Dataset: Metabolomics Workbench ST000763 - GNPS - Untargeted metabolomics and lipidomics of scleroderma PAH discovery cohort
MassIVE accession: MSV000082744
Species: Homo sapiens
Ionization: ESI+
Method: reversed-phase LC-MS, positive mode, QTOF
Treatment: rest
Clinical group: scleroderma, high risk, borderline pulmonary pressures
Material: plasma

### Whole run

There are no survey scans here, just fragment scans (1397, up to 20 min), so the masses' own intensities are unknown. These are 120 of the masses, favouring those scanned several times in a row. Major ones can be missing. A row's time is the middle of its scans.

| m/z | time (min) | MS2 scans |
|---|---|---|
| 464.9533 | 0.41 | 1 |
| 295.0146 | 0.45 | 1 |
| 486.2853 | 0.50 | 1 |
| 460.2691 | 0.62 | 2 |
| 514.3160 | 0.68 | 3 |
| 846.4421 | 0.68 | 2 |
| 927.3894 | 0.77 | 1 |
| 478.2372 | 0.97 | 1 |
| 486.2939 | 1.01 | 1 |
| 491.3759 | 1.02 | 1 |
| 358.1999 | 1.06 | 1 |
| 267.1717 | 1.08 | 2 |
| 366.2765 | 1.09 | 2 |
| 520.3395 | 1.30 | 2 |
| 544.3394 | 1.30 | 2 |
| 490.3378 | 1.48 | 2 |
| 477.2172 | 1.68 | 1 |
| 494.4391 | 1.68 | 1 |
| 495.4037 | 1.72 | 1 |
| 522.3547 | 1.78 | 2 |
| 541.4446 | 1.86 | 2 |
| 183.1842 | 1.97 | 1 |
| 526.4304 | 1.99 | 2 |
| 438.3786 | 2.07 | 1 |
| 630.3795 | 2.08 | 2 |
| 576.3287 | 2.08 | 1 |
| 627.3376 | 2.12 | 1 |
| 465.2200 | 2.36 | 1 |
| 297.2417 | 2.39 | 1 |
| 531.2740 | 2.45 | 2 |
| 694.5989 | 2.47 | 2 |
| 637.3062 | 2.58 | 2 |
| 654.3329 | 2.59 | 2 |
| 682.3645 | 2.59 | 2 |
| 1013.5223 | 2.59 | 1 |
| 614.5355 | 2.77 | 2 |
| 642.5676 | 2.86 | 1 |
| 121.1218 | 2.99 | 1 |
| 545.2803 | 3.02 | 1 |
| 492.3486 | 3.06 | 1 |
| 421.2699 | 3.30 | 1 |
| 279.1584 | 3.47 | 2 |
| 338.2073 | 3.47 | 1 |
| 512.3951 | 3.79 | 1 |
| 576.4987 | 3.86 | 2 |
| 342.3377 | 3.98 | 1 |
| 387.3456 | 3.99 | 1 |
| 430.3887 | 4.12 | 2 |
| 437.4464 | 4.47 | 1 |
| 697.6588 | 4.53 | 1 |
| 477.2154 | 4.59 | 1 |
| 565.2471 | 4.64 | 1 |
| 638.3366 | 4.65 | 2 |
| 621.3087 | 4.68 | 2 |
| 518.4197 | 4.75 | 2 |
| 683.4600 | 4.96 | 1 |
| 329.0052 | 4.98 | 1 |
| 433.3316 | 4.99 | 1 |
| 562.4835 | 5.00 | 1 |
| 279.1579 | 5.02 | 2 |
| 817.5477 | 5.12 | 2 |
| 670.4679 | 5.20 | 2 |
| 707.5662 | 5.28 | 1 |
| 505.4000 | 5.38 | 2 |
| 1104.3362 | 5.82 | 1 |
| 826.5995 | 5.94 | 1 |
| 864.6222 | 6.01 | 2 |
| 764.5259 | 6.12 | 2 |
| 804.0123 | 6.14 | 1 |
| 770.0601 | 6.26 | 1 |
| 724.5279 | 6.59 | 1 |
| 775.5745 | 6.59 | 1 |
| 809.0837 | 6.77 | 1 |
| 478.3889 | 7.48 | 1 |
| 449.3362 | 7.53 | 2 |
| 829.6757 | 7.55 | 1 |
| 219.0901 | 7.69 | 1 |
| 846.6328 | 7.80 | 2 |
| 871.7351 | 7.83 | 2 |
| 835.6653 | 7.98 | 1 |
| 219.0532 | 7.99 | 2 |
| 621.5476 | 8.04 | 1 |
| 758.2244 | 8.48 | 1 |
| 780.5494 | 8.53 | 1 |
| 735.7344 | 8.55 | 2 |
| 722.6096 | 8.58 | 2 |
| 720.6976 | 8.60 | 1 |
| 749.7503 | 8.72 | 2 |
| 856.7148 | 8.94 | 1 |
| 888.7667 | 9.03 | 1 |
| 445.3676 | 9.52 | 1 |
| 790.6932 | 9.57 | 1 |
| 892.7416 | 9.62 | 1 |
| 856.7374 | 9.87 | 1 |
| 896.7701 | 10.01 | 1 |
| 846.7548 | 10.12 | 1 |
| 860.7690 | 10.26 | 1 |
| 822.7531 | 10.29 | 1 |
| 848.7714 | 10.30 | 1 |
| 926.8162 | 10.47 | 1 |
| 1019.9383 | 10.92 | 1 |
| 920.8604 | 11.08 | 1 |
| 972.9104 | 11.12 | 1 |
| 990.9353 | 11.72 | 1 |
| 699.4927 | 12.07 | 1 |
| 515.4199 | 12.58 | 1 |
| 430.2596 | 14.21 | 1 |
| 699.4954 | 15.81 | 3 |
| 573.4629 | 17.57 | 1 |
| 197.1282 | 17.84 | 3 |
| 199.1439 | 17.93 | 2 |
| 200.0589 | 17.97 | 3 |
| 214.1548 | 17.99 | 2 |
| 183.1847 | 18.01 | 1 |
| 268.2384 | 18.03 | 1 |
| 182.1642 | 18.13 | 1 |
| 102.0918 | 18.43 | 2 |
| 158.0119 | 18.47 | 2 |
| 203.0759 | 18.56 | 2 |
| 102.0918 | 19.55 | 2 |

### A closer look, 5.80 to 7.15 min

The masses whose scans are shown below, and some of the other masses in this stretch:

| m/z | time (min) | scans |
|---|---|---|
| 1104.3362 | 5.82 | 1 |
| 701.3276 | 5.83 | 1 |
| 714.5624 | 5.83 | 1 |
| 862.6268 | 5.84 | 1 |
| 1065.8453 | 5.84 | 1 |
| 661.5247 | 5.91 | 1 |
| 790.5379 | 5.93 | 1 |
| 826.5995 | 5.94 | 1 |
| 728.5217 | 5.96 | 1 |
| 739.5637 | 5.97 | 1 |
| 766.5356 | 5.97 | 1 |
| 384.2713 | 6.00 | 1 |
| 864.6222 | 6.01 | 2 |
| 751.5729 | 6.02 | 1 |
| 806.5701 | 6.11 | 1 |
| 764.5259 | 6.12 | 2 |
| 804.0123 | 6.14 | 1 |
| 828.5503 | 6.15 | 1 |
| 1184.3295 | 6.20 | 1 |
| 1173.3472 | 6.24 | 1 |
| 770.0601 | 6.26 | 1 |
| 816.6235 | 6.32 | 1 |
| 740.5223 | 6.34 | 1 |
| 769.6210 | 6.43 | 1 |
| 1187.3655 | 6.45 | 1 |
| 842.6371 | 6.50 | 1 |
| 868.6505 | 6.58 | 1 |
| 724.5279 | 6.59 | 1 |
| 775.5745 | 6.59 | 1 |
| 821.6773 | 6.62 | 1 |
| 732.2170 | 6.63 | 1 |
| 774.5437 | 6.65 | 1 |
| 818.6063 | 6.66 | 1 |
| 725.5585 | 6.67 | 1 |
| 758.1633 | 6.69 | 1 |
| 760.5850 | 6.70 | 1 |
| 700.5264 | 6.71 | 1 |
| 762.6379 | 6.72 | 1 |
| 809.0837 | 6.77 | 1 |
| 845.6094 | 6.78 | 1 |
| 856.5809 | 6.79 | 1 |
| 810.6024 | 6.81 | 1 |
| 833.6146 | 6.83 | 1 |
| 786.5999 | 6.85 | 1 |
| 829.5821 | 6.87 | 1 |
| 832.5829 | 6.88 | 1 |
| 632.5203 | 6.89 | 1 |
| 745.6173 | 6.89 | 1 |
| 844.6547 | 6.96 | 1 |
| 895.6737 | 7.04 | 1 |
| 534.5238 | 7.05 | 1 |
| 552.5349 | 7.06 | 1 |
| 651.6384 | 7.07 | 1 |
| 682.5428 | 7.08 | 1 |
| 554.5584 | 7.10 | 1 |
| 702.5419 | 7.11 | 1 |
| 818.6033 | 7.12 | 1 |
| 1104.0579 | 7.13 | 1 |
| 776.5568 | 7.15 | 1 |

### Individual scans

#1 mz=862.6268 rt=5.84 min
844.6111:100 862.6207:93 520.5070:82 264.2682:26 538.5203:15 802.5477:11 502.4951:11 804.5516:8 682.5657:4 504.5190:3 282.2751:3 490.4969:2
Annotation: Assigned product ions: 844.6111 C46H86NO12+, 520.5070 C34H66NO2+, 264.2682 C18H34N+. Tentatively the lipid Hex2Cer 34:1;O2 (C46H87NO13, [M+H]+).

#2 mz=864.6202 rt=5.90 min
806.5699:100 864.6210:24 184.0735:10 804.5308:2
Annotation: Tentative composition C46H88NO13+. The selected precursor is its M+2 isotope peak.

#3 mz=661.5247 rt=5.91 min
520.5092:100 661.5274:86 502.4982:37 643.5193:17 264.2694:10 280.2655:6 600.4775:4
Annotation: Fragment formulas: 643.5193 C36H72N2O5P+, 600.4775 C34H67NO5P+, 520.5092 C34H66NO2+, 502.4982 C34H64NO+, 280.2655 C18H34NO+, 264.2694 C18H34N+. Likely the lipid PE-Cer 34:1;O2 (C36H73N2O6P, [M+H]+).

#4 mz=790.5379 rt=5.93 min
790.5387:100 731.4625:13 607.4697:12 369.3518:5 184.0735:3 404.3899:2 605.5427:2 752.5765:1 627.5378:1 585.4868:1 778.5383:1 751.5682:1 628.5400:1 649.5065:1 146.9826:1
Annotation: Tentative composition C43H78NNaO8P+.

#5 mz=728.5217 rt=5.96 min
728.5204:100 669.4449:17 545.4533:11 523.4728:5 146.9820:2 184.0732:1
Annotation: Assigned ions: 669.4449 C35H67NaO8P+, 545.4533 C33H62NaO4+. C38H76NNaO8P+; most likely C38H76NO8P as [M+Na]+. No structure assigned.

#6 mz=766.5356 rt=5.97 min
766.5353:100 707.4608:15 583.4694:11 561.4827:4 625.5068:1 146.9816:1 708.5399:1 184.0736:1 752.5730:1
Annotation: Assigned ions: 707.4608 C38H69NaO8P+, 146.9816 C2H5NaO4P+. C41H78NNaO8P+; most likely C41H78NO8P as [M+Na]+. No structure assigned.

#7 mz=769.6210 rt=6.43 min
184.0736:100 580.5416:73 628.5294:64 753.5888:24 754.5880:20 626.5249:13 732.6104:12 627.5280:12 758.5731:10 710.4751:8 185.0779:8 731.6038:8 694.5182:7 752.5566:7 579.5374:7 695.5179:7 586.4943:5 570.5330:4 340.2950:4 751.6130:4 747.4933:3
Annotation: Fragment formulas: 753.5888 C43H82N2O6P+, 731.6038 C41H84N2O6P+, 626.5249 C37H73NO4P+, 586.4943 C34H69NO4P+, 184.0736 C5H15NO4P+. Tentative composition C44H86N2O6P+.

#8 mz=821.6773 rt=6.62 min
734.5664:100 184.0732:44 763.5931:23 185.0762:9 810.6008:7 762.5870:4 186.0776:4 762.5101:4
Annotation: The ion is C45H94N2O8P+. Class: Glycerophospholipids.

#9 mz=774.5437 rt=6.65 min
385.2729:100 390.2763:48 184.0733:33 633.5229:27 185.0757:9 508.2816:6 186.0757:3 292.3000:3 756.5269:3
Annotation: The ion is C45H77NO7P+. Class: Glycerophospholipids.

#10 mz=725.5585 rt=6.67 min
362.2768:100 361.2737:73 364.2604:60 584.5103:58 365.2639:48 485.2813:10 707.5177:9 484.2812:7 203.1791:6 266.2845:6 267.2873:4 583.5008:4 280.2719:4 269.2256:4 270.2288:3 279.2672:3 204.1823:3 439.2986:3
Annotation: Formula candidates: C41H78N2O6P+, score 0.16.

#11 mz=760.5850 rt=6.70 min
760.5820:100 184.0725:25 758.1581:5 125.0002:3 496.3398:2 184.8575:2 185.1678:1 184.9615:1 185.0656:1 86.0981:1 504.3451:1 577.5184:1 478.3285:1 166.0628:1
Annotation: Peaks explained: 496.3398 C24H51NO7P+, 184.0725 C5H15NO4P+, 125.0002 C2H6O4P+. Lipid: PC 34:1 (C42H82NO8P, [M+H]+).

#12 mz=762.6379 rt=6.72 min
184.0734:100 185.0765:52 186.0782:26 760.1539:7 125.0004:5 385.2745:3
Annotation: Assigned product ions: 184.0734 C5H15NO4P+, 125.0004 C2H6O4P+. ether phosphatidylcholine; PC O-35:0; C43H88NO7P; [M+H]+.

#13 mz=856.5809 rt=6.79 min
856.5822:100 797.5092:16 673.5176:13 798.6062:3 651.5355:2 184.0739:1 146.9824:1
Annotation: C48H84NNaO8P+; most likely C48H84NO8P as [M+Na]+. No structure assigned. Class: Glycerophospholipids.

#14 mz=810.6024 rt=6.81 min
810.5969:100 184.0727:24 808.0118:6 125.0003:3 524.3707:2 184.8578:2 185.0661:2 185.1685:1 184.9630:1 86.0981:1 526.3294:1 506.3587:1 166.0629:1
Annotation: Assigned ions: 524.3707 C26H55NO7P+, 184.0727 C5H15NO4P+, 125.0003 C2H6O4P+. Lipid: PC 38:4 (C46H84NO8P, [M+H]+).

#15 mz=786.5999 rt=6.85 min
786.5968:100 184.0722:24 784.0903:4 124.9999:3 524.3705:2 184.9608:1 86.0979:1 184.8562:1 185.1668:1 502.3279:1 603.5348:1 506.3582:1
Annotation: Peaks explained: 524.3705 C26H55NO7P+, 124.9999 C2H6O4P+. Lipid: PC 36:2 (C44H84NO8P, [M+H]+).

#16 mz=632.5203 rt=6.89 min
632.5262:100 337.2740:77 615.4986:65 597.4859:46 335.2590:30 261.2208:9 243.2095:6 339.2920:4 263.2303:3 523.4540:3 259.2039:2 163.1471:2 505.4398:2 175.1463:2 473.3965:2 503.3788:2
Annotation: Assigned product ions: 615.4986 C39H67O5+, 597.4859 C39H65O4+, 337.2740 C21H37O3+, 335.2590 C21H35O3+, 261.2208 C18H29O+, 243.2095 C18H27+. C39H70NO5+; most likely C39H66O5 as [M+NH4]+. No structure assigned.

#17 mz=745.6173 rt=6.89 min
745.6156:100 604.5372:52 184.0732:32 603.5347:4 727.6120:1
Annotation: SM 37:1;O2, C42H85N2O6P, [M+H]+; sphingomyelin by its class-specific fragments.

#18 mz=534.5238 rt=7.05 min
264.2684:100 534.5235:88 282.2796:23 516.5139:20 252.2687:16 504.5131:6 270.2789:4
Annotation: Assigned product ions: 516.5139 C35H66NO+, 282.2796 C18H36NO+, 264.2684 C18H34N+, 252.2687 C17H34N+. The ion is C35H68NO2+. Class: Sphingolipids.

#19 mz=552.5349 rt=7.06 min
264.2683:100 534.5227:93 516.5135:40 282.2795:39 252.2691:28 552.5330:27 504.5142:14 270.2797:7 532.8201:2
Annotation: [M+H]+ of Cer 18:1;O2/17:0, C35H69NO3 (rule-based lipid annotation).

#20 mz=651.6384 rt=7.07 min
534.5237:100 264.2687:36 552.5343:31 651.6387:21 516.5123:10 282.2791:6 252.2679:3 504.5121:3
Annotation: Fragments: 552.5343 C35H70NO3+, 534.5237 C35H68NO2+, 282.2791 C18H36NO+, 264.2687 C18H34N+. Lipid Cer 41:2;O2 (C41H79NO3, [M+NH4]+); chains and positions are not fixed.

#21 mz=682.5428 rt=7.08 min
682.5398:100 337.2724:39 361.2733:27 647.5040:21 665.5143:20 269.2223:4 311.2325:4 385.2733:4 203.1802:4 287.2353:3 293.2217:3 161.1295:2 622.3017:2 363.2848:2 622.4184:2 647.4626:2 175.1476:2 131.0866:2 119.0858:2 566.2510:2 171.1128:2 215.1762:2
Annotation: Peaks explained: 665.5143 C43H69O5+, 647.5040 C43H67O4+, 385.2733 C25H37O3+, 361.2733 C23H37O3+, 337.2724 C21H37O3+, 203.1802 C15H23+. Level 3: DG 40:8 | C43H68O5 | [M+NH4]+.

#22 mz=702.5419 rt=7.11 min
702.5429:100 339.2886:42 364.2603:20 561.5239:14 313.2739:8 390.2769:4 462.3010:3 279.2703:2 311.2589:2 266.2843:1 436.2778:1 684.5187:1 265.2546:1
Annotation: C39H77NO7P+; most likely C39H76NO7P as [M+H]+. No structure assigned.

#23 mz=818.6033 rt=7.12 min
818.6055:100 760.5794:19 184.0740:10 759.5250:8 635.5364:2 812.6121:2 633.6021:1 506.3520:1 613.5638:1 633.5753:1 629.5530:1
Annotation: Lipid: PC O-40:7 (C48H84NO7P, [M+H]+).

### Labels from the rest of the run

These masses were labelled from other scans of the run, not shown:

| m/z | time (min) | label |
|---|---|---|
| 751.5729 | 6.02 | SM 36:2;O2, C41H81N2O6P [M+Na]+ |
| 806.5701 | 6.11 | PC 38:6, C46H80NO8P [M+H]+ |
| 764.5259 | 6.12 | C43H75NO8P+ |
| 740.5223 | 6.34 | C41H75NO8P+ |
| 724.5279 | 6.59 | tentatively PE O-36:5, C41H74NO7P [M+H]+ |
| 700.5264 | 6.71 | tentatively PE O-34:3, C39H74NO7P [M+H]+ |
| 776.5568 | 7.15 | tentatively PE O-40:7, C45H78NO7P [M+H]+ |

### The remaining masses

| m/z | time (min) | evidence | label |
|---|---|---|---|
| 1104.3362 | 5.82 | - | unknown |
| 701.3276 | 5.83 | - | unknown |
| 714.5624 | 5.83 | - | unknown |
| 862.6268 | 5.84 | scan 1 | tentatively Hex2Cer 34:1;O2, C46H87NO13 [M+H]+ |
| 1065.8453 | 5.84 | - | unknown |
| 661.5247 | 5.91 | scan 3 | likely PE-Cer 34:1;O2, C36H73N2O6P [M+H]+ |
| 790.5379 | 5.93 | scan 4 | tentatively C43H78NNaO8P+ |
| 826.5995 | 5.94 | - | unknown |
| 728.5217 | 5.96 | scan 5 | probably C38H76NO8P [M+Na]+ |
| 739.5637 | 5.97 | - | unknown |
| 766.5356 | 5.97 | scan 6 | probably C41H78NO8P [M+Na]+ |
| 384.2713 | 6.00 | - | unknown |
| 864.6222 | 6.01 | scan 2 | perhaps an isotope peak of C46H88NO13+ |
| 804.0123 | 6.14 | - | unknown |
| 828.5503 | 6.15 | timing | probably [M+Na]+ of the molecule that gives 806.5701 (PC 38:6) |
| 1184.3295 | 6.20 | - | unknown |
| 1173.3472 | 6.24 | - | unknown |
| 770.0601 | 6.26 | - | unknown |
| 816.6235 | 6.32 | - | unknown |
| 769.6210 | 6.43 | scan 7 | tentatively C44H86N2O6P+ |
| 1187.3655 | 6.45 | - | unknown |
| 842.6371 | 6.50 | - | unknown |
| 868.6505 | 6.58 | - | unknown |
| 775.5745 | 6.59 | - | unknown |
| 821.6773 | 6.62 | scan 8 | C45H94N2O8P+ |
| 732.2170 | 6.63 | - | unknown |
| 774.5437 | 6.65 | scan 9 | C45H77NO7P+ |
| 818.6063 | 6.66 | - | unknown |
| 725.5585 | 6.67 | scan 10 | unknown |
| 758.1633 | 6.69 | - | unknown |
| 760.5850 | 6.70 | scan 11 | PC 34:1, C42H82NO8P [M+H]+ |
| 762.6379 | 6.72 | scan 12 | PC O-35:0, C43H88NO7P [M+H]+ |
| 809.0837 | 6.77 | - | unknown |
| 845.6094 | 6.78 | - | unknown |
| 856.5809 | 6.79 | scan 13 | probably C48H84NO8P [M+Na]+ |
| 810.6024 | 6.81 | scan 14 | PC 38:4, C46H84NO8P [M+H]+ |
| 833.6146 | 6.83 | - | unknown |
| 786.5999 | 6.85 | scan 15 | PC 36:2, C44H84NO8P [M+H]+ |
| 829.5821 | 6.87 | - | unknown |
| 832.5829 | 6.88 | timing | probably [M+Na]+ of the molecule that gives 810.6024 (PC 38:4) |
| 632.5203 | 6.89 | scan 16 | probably C39H66O5 [M+NH4]+ |
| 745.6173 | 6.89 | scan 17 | SM 37:1;O2, C42H85N2O6P [M+H]+ |
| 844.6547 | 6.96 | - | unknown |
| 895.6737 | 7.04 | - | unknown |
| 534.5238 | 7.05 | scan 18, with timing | probably [M+H-H2O]+ of the molecule that gives 552.5349 (Cer 18:1;O2/17:0) |
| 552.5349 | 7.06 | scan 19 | Cer 18:1;O2/17:0, C35H69NO3 [M+H]+ |
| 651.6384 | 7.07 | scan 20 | Cer 41:2;O2, C41H79NO3 [M+NH4]+ |
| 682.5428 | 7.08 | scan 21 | DG 40:8, C43H68O5 [M+NH4]+ |
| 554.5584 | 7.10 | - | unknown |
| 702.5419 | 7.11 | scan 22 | probably C39H76NO7P [M+H]+ |
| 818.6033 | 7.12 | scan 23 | PC O-40:7, C48H84NO7P [M+H]+ |
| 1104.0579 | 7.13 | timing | probably [2M+H]+ of the molecule that gives 552.5349 (Cer 18:1;O2/17:0) |

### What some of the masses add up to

- At 6.11 min, 2 masses probably come from one molecule, PC 38:6 (C46H80NO8P): 806.5701 [M+H]+ and 828.5503 [M+Na]+.
- At 6.81 min, 2 masses probably come from one molecule, PC 38:4 (C46H84NO8P): 810.6024 [M+H]+ and 832.5829 [M+Na]+.
- At 7.06 min, 3 masses probably come from one molecule, Cer 18:1;O2/17:0 (C35H69NO3): 552.5349 [M+H]+, 534.5238 [M+H-H2O]+ and 1104.0579 [2M+H]+.